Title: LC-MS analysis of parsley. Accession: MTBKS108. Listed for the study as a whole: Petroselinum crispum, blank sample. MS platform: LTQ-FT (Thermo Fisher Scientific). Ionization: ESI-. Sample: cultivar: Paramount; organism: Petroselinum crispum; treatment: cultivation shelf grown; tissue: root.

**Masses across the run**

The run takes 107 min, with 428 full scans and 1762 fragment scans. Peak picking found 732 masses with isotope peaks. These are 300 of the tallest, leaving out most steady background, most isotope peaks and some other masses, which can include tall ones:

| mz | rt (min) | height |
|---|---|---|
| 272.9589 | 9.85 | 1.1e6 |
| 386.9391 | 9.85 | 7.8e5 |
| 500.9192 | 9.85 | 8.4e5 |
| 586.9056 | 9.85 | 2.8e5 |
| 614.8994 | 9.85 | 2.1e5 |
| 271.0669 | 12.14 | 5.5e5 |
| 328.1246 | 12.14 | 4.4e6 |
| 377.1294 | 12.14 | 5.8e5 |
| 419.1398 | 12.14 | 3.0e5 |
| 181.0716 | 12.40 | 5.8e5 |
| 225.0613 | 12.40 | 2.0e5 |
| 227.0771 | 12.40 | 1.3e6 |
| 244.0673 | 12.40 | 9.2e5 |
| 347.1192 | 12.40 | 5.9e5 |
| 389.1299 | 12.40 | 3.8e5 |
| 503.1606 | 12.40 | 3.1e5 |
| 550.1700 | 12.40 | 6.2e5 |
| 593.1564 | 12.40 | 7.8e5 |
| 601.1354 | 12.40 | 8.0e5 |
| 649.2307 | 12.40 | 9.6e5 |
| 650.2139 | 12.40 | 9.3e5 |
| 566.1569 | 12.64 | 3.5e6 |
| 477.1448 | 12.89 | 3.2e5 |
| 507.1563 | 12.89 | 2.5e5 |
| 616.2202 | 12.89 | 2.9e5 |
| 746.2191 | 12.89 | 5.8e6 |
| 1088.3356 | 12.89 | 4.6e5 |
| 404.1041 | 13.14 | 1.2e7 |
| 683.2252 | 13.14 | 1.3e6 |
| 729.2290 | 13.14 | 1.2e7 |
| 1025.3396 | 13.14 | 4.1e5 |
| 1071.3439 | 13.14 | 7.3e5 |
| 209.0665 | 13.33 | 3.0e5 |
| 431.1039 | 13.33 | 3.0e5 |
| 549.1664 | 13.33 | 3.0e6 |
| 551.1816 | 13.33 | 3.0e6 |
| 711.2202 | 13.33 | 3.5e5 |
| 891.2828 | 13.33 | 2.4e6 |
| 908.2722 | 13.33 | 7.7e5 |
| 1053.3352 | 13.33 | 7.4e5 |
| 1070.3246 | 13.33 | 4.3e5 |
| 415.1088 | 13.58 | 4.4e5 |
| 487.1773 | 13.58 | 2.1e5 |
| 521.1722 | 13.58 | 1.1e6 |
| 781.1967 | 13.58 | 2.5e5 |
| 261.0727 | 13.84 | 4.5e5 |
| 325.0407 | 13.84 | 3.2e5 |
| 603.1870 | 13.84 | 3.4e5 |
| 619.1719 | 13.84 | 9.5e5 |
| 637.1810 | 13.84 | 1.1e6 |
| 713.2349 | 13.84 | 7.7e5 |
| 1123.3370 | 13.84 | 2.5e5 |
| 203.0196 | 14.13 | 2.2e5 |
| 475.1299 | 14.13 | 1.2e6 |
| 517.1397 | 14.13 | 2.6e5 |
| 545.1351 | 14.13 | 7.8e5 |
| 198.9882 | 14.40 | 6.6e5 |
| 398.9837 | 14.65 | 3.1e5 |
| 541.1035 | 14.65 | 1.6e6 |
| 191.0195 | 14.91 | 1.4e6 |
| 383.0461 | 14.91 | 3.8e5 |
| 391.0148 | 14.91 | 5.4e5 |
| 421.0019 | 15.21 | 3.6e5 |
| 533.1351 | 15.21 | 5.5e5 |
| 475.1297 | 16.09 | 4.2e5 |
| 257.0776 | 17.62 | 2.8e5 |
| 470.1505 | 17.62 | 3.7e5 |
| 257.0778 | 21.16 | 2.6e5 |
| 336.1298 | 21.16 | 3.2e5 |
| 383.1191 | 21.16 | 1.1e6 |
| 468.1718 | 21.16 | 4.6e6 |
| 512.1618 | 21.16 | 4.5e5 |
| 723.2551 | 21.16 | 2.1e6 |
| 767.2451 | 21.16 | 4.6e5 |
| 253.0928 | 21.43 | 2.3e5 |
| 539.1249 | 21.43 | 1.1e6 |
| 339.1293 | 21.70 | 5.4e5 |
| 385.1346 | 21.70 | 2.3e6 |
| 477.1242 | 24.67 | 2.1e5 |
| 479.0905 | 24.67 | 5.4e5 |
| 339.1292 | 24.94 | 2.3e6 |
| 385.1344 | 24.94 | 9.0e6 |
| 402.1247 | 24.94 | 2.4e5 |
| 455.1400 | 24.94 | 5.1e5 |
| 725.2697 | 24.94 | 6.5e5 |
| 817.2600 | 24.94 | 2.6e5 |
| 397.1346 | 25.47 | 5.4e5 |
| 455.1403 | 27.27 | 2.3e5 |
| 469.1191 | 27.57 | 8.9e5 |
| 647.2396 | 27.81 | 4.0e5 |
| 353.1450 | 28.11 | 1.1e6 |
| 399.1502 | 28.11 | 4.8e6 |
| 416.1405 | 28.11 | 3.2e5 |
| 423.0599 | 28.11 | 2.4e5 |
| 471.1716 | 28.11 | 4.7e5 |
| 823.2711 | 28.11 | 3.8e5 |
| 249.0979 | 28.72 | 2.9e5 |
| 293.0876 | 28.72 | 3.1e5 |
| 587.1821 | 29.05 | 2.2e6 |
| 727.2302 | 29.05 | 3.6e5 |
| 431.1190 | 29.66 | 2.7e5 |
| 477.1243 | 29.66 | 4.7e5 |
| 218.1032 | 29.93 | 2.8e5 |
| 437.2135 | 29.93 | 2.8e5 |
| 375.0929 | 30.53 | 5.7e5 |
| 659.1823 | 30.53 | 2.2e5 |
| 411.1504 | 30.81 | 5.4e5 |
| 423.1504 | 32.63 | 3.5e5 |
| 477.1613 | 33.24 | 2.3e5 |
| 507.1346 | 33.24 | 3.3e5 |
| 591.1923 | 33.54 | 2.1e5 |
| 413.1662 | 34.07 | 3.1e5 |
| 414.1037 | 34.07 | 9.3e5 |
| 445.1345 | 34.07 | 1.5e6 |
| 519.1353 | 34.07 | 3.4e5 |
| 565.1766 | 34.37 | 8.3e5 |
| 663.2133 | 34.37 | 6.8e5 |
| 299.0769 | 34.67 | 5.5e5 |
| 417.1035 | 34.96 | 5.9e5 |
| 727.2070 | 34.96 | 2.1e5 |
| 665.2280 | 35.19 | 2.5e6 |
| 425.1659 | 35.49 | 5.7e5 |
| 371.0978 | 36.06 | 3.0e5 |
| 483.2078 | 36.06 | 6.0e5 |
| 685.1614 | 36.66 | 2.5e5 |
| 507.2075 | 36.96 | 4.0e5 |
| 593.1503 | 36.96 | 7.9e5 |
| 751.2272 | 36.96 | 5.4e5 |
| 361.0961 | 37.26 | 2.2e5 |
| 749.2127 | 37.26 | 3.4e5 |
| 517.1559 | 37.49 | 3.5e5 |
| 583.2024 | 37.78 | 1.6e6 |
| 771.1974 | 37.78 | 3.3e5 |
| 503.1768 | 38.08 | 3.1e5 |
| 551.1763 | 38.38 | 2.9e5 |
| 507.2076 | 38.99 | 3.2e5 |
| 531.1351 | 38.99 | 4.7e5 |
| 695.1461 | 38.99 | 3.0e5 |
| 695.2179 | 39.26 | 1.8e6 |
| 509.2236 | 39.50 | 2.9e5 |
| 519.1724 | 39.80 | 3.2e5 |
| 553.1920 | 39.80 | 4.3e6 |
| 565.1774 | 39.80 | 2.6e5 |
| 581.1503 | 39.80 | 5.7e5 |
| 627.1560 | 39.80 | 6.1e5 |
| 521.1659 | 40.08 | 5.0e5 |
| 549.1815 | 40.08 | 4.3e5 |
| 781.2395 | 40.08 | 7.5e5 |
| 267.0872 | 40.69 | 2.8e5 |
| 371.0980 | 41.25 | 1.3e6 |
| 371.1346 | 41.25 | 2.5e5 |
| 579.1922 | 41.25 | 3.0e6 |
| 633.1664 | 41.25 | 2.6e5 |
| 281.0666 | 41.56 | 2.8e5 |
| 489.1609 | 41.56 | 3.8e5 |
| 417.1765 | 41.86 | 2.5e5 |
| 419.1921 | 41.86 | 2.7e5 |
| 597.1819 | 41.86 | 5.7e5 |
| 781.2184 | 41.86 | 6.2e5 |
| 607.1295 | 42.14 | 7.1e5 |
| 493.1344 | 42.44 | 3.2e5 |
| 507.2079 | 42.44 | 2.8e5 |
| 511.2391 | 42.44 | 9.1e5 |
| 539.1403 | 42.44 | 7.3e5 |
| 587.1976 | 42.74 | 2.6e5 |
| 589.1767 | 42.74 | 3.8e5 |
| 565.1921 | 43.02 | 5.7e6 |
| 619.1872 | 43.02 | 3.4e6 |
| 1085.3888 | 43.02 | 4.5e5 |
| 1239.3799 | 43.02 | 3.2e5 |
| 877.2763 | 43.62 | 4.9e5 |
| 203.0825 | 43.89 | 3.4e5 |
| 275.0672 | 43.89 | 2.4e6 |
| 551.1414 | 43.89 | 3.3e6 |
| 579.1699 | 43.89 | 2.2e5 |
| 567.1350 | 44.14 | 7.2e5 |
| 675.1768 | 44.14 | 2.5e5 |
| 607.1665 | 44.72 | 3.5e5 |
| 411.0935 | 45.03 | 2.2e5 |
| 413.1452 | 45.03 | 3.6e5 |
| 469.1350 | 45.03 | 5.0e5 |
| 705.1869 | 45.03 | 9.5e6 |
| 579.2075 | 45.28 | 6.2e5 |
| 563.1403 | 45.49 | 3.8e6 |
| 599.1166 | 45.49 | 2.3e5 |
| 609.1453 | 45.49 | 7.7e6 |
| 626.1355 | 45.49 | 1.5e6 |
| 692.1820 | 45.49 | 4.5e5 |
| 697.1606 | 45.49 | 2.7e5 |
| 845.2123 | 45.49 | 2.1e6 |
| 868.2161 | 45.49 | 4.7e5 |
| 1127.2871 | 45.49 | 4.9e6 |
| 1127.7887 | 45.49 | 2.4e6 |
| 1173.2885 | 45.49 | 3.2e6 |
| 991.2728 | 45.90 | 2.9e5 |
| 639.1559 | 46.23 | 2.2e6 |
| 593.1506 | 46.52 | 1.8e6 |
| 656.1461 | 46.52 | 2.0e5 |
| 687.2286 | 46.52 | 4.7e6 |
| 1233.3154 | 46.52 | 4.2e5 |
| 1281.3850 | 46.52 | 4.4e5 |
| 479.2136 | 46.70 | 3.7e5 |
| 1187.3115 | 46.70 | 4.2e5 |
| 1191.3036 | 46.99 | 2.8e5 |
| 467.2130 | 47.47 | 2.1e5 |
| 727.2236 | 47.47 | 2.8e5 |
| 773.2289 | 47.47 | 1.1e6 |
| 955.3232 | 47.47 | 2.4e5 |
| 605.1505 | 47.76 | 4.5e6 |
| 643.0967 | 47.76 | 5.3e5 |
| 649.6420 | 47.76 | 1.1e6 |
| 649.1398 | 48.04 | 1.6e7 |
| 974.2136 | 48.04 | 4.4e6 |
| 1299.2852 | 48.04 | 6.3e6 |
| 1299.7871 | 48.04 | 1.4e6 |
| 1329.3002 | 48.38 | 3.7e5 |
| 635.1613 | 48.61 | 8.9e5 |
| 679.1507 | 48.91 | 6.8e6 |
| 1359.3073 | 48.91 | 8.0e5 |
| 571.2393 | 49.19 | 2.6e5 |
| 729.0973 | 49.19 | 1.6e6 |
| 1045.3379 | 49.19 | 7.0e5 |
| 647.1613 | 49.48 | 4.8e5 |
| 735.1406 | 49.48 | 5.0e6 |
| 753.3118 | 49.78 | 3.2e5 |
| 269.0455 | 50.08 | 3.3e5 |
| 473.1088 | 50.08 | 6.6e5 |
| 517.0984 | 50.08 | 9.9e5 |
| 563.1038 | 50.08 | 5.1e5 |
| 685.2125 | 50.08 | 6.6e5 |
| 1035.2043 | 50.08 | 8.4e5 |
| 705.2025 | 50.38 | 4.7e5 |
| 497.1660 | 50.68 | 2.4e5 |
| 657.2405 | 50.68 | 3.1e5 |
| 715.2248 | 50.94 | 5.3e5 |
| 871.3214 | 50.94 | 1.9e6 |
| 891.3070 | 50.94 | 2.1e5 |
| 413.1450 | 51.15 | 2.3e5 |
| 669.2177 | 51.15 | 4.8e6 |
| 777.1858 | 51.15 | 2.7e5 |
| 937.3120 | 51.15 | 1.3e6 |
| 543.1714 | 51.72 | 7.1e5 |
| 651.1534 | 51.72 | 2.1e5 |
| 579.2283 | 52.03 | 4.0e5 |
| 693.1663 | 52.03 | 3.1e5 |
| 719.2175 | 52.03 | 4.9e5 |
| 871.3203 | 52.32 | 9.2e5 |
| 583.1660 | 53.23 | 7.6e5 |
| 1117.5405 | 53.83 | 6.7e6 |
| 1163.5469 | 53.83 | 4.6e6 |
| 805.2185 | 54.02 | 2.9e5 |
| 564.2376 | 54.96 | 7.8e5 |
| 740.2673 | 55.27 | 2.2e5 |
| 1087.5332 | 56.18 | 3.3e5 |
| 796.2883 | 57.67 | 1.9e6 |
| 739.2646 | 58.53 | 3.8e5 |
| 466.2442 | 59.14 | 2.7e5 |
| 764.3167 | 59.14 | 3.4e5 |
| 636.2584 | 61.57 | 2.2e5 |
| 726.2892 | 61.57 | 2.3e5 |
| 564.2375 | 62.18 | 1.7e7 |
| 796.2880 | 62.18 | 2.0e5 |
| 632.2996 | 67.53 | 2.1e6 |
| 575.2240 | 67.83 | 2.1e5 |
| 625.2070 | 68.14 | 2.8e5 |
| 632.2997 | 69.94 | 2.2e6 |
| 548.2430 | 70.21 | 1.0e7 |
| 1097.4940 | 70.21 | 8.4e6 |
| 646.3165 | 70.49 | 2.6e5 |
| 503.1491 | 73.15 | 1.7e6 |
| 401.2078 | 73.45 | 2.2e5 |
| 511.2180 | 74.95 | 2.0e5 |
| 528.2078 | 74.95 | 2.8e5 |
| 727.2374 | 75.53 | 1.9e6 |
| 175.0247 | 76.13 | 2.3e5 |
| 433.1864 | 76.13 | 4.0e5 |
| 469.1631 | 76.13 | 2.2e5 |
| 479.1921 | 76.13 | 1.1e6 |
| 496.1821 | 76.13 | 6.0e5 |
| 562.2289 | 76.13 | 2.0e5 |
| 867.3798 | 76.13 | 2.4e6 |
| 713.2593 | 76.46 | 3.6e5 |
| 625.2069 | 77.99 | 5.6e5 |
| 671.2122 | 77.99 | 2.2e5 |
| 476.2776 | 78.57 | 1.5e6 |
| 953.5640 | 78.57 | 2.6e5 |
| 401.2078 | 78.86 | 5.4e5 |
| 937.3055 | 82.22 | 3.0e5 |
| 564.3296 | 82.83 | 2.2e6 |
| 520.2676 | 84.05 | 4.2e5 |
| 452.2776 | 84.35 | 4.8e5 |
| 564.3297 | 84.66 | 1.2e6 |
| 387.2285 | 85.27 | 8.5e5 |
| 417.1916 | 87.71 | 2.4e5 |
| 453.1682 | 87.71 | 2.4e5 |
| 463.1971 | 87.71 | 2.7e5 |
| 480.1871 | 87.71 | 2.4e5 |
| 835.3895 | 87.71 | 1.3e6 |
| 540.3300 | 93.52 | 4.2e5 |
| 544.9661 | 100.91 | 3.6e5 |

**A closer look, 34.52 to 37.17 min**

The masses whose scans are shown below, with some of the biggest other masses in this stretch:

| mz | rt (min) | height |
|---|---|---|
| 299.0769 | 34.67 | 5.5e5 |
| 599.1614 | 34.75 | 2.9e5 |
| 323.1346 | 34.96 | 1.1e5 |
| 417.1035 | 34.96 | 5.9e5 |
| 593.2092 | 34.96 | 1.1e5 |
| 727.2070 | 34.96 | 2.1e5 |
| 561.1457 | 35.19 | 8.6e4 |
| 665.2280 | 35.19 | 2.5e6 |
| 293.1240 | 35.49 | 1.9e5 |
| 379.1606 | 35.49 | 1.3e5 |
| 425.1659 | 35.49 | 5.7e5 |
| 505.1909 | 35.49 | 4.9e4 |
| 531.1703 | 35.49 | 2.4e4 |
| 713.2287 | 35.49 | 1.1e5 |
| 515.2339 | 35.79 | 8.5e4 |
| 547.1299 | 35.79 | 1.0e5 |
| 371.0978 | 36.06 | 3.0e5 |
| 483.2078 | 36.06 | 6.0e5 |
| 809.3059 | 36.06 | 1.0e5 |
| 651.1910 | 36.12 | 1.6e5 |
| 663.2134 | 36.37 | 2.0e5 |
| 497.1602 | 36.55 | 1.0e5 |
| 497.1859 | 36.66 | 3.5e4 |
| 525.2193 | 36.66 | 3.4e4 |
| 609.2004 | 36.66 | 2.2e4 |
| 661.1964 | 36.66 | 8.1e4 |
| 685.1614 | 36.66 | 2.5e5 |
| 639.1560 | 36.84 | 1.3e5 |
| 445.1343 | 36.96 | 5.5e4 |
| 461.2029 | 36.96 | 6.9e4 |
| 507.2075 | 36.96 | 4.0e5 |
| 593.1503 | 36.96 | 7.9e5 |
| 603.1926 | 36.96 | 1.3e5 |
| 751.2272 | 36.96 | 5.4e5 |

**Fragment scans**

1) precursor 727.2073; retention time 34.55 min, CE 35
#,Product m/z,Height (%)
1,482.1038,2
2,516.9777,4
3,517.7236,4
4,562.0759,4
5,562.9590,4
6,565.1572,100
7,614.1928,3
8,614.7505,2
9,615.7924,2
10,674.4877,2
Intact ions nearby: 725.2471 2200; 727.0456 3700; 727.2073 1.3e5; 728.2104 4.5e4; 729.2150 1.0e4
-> Ion formula probably C32H39O19-. Estimated probability 0.80.
Peak assignments:
m/z 565.1572 C26H29O14-

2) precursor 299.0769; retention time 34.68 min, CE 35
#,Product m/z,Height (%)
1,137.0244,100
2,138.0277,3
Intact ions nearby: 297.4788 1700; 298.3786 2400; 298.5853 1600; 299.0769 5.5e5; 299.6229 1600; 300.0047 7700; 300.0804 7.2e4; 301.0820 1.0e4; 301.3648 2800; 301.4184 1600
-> C13H15O8-; most likely C13H16O8 as [M-H]-. No structure assigned. Estimated probability 0.99.
Peak assignments:
m/z 137.0244 C7H5O3-

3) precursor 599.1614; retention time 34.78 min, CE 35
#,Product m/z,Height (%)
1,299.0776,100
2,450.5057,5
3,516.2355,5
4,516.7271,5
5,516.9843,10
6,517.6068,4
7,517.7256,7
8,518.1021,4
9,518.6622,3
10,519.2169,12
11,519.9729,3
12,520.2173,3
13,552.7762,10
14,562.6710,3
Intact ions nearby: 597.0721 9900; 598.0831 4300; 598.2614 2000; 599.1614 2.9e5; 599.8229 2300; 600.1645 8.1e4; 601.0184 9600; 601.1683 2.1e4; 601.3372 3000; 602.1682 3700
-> Ion formula C26H31O16-; adduct and structure open. Estimated probability 0.91.
Peak assignments:
m/z 299.0776 C13H15O8-

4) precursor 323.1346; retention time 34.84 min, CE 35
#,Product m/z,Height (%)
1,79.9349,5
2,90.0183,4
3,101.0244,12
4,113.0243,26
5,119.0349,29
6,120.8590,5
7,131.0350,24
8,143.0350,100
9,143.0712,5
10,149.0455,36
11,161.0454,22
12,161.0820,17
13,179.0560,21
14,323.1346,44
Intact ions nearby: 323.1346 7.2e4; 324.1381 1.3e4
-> C13H23O9-; most likely C13H24O9 as [M-H]-. No structure assigned. Estimated probability 0.87.
Peak assignments:
m/z 101.0244 C4H5O3-
m/z 113.0243 C5H5O3-
m/z 119.0349 C4H7O4-
m/z 131.0350 C5H7O4-
m/z 143.0350 C6H7O4-
m/z 143.0712 C7H11O3-
m/z 149.0455 C5H9O5-
m/z 161.0454 C6H9O5-
m/z 161.0820 C7H13O4-
m/z 179.0560 C6H11O6-
m/z 323.1346 precursor

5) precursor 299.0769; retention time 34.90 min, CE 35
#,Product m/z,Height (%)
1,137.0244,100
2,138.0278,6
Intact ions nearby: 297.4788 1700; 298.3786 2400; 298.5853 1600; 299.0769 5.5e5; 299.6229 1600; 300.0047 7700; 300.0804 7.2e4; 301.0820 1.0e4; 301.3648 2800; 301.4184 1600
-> C13H15O8-; most likely C13H16O8 as [M-H]-. No structure assigned. Estimated probability 0.99.
Peak assignments:
m/z 137.0244 C7H5O3-

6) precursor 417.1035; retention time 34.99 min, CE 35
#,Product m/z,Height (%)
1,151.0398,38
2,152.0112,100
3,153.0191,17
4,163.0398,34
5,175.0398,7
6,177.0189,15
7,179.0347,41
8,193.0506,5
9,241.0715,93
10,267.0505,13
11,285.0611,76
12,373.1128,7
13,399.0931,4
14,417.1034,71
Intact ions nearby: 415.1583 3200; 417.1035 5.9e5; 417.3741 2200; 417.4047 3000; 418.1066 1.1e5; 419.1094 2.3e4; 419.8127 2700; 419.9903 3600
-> C17H21O12-; most likely C17H22O12 as [M-H]-. No structure assigned. Estimated probability 1.00.
Peak assignments:
m/z 151.0398 C8H7O3-
m/z 152.0112 C7H4O4-•
m/z 153.0191 C7H5O4-
m/z 163.0398 C9H7O3-
m/z 175.0398 C10H7O3-
m/z 177.0189 C9H5O4-
m/z 179.0347 C9H7O4-
m/z 193.0506 C10H9O4-
m/z 241.0715 C11H13O6-
m/z 267.0505 C12H11O7-
m/z 285.0611 C12H13O8-
m/z 373.1128 C16H21O10-
m/z 399.0931 C17H19O11-
m/z 417.1034 precursor

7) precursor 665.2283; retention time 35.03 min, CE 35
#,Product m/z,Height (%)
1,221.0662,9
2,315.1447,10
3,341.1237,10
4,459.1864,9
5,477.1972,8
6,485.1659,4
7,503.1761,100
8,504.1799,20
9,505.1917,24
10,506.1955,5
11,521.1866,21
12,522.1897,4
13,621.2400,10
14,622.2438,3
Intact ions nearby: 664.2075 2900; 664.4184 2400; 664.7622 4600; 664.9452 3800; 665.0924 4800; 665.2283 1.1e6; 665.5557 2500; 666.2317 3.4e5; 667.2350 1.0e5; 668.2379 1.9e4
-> Ion formula probably C28H41O18-. Estimated probability 0.56.
Peak assignments:
m/z 221.0662 C8H13O7-
m/z 315.1447 C15H23O7-
m/z 341.1237 C16H21O8-
m/z 459.1864 C21H31O11-
m/z 477.1972 C21H33O12-
m/z 485.1659 C22H29O12-
m/z 503.1761 C22H31O13-
m/z 505.1917 C22H33O13-
m/z 521.1866 C22H33O14-
m/z 621.2400 C27H41O16-

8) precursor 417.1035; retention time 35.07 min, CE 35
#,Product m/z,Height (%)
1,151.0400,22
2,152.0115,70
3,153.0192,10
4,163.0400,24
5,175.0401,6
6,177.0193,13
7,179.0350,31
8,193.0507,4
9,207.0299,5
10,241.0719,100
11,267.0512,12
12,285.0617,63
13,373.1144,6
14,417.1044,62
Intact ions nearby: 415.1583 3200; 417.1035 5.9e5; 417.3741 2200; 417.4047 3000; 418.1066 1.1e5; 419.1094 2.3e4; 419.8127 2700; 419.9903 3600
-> C17H21O12-; most likely C17H22O12 as [M-H]-. No structure assigned. Estimated probability 1.00.
Peak assignments:
m/z 151.0400 C8H7O3-
m/z 152.0115 C7H4O4-•
m/z 153.0192 C7H5O4-
m/z 163.0400 C9H7O3-
m/z 175.0401 C10H7O3-
m/z 177.0193 C9H5O4-
m/z 179.0350 C9H7O4-
m/z 193.0507 C10H9O4-
m/z 207.0299 C10H7O5-
m/z 241.0719 C11H13O6-
m/z 267.0512 C12H11O7-
m/z 285.0617 C12H13O8-
m/z 373.1144 C16H21O10-
m/z 417.1044 precursor

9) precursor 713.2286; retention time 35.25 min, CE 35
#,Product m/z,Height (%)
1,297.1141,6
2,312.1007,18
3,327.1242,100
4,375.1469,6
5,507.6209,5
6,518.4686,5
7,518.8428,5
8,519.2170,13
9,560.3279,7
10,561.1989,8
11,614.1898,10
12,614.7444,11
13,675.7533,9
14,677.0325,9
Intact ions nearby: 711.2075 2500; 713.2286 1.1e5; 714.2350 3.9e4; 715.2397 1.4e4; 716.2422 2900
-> Ion formula C32H41O18-; adduct and structure open. Estimated probability 0.93.
Peak assignments:
m/z 297.1141 C18H17O4-
m/z 312.1007 C18H16O5-•
m/z 327.1242 C19H19O5-
m/z 561.1989 C28H33O12-

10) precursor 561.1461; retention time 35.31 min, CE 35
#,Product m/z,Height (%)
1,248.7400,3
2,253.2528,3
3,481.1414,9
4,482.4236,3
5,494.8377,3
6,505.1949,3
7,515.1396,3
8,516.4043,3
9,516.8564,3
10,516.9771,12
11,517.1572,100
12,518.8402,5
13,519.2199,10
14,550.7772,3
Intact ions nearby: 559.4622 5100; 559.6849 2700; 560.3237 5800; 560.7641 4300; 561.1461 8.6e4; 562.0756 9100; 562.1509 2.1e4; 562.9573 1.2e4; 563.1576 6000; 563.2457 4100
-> Ion formula probably C23H29O16-. Estimated probability 0.59.
Peak assignments:
m/z 517.1572 C22H29O14-

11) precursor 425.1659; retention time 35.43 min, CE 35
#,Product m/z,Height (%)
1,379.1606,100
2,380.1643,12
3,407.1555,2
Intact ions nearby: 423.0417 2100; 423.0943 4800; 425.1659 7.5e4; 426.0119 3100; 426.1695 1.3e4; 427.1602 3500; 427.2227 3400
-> Ion formula probably C17H29O12-. Estimated probability 0.85.
Peak assignments:
m/z 379.1606 C16H27O10-

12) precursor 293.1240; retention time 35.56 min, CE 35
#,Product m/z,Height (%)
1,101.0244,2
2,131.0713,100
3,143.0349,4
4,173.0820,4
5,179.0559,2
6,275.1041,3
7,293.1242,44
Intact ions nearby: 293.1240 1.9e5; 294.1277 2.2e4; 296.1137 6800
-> C12H21O8-; most likely C12H22O8 as [M-H]-. No structure assigned. Estimated probability 0.97.
Peak assignments:
m/z 131.0713 C6H11O3-
m/z 293.1242 precursor

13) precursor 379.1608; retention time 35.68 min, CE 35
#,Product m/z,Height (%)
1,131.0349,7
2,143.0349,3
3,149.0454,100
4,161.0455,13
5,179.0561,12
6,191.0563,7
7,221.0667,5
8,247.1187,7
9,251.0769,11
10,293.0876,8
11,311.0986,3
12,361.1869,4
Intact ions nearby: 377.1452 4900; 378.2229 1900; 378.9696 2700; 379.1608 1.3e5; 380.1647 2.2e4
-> This mass peaks at the same time as that of scan 11, whose fragments include this mass, so it may be a piece formed before the scan. From this scan alone: Ion formula C16H27O10-; adduct and structure open. Estimated probability 1.00.
Peak assignments:
m/z 131.0349 C5H7O4-
m/z 149.0454 C5H9O5-
m/z 161.0455 C6H9O5-
m/z 179.0561 C6H11O6-
m/z 191.0563 C7H11O6-
m/z 221.0667 C8H13O7-
m/z 247.1187 C11H19O6-
m/z 251.0769 C9H15O8-
m/z 293.0876 C11H17O9-

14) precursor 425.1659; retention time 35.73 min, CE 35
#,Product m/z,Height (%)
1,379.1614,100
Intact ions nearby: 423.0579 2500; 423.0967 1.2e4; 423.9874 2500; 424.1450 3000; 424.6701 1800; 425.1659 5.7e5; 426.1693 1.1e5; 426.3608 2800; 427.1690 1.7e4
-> Ion formula C17H29O12-; adduct and structure open. Estimated probability 0.94.
Peak assignments:
m/z 379.1614 C16H27O10-

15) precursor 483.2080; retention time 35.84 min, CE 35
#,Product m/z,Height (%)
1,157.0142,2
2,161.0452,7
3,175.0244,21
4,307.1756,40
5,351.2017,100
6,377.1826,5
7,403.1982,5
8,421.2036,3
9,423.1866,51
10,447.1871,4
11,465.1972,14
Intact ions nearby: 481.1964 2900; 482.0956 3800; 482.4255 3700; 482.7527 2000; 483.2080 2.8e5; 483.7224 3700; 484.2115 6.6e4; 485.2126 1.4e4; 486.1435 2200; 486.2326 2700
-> Ion formula C20H35O13-; adduct and structure open. Estimated probability 0.95.
Peak assignments:
m/z 161.0452 C6H9O5-
m/z 175.0244 C6H7O6-
m/z 307.1756 C14H27O7-
m/z 351.2017 C16H31O8-
m/z 377.1826 C17H29O9-
m/z 403.1982 C19H31O9-
m/z 423.1866 C18H31O11-
m/z 447.1871 C20H31O11-
m/z 465.1972 C20H33O12-

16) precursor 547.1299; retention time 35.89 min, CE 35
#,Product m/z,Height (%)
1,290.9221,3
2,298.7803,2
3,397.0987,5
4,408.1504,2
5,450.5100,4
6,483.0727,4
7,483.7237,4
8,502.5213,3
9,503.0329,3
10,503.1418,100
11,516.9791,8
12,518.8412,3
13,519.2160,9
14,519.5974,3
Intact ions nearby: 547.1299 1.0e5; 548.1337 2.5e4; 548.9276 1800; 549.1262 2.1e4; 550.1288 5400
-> Ion formula probably C22H27O16-. Estimated probability 0.57.
Peak assignments:
m/z 397.0987 C14H21O13-
m/z 503.1418 C21H27O14-

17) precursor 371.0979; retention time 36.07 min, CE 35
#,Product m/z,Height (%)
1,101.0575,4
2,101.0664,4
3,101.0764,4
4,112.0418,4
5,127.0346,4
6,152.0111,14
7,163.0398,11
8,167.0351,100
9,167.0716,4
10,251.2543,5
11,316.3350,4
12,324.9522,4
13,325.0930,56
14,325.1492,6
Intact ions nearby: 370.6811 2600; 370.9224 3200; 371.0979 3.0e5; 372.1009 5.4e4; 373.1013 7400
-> Ion formula C16H19O10-; adduct and structure open. Estimated probability 0.97.
Peak assignments:
m/z 152.0111 C7H4O4-•
m/z 163.0398 C9H7O3-
m/z 167.0351 C8H7O4-
m/z 167.0716 C9H11O3-
m/z 325.0930 C15H17O8-

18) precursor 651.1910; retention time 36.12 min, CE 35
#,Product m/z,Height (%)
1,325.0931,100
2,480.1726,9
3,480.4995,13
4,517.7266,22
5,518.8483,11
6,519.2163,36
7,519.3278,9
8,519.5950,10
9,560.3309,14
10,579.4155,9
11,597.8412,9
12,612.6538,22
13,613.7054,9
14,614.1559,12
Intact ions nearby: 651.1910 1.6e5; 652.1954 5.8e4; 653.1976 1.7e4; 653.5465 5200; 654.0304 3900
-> Ion formula probably C30H35O16-. This scan alone may not settle the call. Much of the strong signal is not assigned to this ion.

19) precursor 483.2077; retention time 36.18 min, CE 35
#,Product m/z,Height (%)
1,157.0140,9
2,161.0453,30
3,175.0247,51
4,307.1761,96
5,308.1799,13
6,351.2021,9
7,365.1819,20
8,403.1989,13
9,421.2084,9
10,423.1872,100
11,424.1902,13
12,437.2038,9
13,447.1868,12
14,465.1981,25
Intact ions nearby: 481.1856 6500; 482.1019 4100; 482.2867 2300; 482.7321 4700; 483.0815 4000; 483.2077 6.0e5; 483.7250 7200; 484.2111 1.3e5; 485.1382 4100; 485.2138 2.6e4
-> Ion formula C20H35O13-; adduct and structure open. Estimated probability 0.95.
Peak assignments:
m/z 157.0140 C6H5O5-
m/z 161.0453 C6H9O5-
m/z 175.0247 C6H7O6-
m/z 307.1761 C14H27O7-
m/z 351.2021 C16H31O8-
m/z 365.1819 C16H29O9-
m/z 403.1989 C19H31O9-
m/z 421.2084 C19H33O10-
m/z 423.1872 C18H31O11-
m/z 437.2038 C19H33O11-
m/z 447.1868 C20H31O11-
m/z 465.1981 C20H33O12-

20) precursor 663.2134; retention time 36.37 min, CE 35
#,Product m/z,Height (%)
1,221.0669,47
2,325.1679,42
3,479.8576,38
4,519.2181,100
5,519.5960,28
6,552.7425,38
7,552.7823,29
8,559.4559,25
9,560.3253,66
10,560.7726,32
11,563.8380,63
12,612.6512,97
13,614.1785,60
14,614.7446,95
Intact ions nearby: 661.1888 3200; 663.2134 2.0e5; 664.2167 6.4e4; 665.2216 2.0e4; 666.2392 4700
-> Ion formula probably C28H39O18-. Much of the strong signal is not assigned to this ion.

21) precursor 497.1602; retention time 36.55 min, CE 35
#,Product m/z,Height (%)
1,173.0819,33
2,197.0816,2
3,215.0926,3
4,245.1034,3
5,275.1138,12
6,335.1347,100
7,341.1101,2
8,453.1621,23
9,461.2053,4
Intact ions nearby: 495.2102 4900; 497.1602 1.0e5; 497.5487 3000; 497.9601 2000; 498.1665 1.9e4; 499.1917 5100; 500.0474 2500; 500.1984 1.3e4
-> Tentative formulas, best first: C18H29N2O14-, score 0.18. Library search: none.

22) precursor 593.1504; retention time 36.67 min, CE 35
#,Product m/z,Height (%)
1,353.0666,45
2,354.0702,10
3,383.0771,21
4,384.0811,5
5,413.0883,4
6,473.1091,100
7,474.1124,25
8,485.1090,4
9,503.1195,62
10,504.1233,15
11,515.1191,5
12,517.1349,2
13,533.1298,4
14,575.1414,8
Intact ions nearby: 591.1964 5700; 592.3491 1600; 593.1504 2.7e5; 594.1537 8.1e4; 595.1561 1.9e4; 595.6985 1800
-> Level 3: C27H30O15 | [M-H]- | Vicenin 2 or isomer | O=c1cc(-c2ccc(O)cc2)oc2c(C3OC(CO)C(O)C(O)C3O)c(O)c(C3OC(CO)C(O)C(O)C3O)c(O)c12.
Peak assignments:
m/z 353.0666 C19H13O7-
m/z 383.0771 C20H15O8-
m/z 413.0883 C21H17O9-
m/z 473.1091 C23H21O11-
m/z 485.1090 C24H21O11-
m/z 503.1195 C24H23O12-
m/z 515.1191 C25H23O12-
m/z 575.1414 C27H27O14-

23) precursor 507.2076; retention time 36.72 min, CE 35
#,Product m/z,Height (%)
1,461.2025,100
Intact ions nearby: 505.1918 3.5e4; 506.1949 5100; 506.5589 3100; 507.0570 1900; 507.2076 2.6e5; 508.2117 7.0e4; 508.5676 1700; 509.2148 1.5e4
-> Ion formula C22H35O13-; adduct and structure open. This scan alone may not settle the call. Estimated probability 0.96.
Peak assignments:
m/z 461.2025 C21H33O11-

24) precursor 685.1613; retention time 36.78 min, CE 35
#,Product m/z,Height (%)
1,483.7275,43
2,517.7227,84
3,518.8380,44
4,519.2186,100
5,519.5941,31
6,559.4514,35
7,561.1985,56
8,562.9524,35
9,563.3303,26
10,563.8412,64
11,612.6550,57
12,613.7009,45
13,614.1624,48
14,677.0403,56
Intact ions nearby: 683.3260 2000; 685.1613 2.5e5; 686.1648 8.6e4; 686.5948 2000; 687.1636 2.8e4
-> Ion formula probably C29H33O19-. This scan alone may not settle the call. Much of the strong signal is not assigned to this ion.

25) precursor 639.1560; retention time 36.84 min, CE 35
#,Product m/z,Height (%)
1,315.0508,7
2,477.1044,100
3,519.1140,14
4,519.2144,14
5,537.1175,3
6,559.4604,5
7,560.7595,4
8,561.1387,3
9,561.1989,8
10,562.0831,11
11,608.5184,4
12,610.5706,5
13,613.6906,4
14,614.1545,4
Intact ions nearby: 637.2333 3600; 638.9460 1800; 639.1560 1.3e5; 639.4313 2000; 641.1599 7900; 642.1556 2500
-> Ion formula C28H31O17-; adduct and structure open. Estimated probability 1.00. Class: Flavonoids.
Peak assignments:
m/z 315.0508 C16H11O7-
m/z 477.1044 C22H21O12-
m/z 519.1140 C24H23O13-

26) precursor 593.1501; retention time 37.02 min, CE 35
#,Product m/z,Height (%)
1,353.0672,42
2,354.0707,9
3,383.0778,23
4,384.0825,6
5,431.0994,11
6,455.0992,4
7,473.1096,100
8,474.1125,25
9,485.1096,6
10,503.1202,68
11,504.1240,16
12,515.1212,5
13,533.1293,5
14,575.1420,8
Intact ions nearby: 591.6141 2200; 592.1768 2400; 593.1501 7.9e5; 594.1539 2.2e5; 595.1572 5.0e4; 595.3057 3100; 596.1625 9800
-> [M-H]- of C27H30O15. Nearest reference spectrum Vicenin 2, O=c1cc(-c2ccc(O)cc2)oc2c(C3OC(CO)C(O)C(O)C3O)c(O)c(C3OC(CO)C(O)C(O)C3O)c(O)c12; the fit is partial, so an isomer is as likely.
Peak assignments:
m/z 353.0672 C19H13O7-
m/z 383.0778 C20H15O8-
m/z 455.0992 C23H19O10-
m/z 473.1096 C23H21O11-
m/z 485.1096 C24H21O11-
m/z 503.1202 C24H23O12-
m/z 515.1212 C25H23O12-
m/z 575.1420 C27H27O14-

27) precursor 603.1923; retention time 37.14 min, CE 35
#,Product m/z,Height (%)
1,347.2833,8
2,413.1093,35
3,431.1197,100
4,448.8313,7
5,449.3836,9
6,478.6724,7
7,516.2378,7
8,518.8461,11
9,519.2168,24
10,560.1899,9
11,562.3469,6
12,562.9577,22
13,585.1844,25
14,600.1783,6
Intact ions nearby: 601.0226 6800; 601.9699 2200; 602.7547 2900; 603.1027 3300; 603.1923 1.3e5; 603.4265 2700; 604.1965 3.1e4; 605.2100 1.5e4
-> Ion formula probably C26H35O16-. Estimated probability 0.81.
Peak assignments:
m/z 413.1093 C18H21O11-
m/z 431.1197 C18H23O12-
m/z 585.1844 C26H33O15-

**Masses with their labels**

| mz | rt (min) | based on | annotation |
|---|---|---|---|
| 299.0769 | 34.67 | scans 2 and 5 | probably C13H16O8 [M-H]- |
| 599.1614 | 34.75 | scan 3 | C26H31O16- |
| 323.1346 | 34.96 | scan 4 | probably C13H24O9 [M-H]- |
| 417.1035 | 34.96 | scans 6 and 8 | probably C17H22O12 [M-H]- |
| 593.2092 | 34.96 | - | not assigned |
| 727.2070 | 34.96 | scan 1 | tentatively C32H39O19- |
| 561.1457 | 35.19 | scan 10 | tentatively C23H29O16- |
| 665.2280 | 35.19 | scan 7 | tentatively C28H41O18- |
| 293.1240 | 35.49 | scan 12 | probably C12H22O8 [M-H]- |
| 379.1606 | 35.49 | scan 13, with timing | C16H27O10-, probably an in-source fragment of the molecule that gives 425.1659 (tentatively C17H29O12-) |
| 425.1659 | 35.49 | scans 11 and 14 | tentatively C17H29O12- |
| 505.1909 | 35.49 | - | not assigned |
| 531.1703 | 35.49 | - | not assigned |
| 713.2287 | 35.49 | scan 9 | C32H41O18- |
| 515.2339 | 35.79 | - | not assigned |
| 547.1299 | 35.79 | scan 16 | tentatively C22H27O16- |
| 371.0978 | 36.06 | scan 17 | C16H19O10- |
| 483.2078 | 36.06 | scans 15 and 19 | C20H35O13- |
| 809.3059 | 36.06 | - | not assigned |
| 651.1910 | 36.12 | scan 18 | tentatively C30H35O16- (the spectrum may be mixed) |
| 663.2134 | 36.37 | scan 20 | tentatively C28H39O18- (the spectrum may be mixed) |
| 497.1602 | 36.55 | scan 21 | not assigned |
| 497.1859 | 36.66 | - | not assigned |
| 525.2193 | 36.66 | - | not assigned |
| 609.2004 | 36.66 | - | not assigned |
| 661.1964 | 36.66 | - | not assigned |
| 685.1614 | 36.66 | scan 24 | tentatively C29H33O19- (the spectrum may be mixed) |
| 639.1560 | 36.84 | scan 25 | C28H31O17- |
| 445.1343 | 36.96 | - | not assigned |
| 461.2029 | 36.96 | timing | probably an in-source fragment of the molecule that gives 507.2075 (C22H35O13-) |
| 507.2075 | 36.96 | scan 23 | probably C22H35O13- |
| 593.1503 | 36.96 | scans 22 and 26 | tentatively Vicenin 2 or an isomer, C27H30O15 [M-H]- |
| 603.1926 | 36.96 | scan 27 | tentatively C26H35O16- |
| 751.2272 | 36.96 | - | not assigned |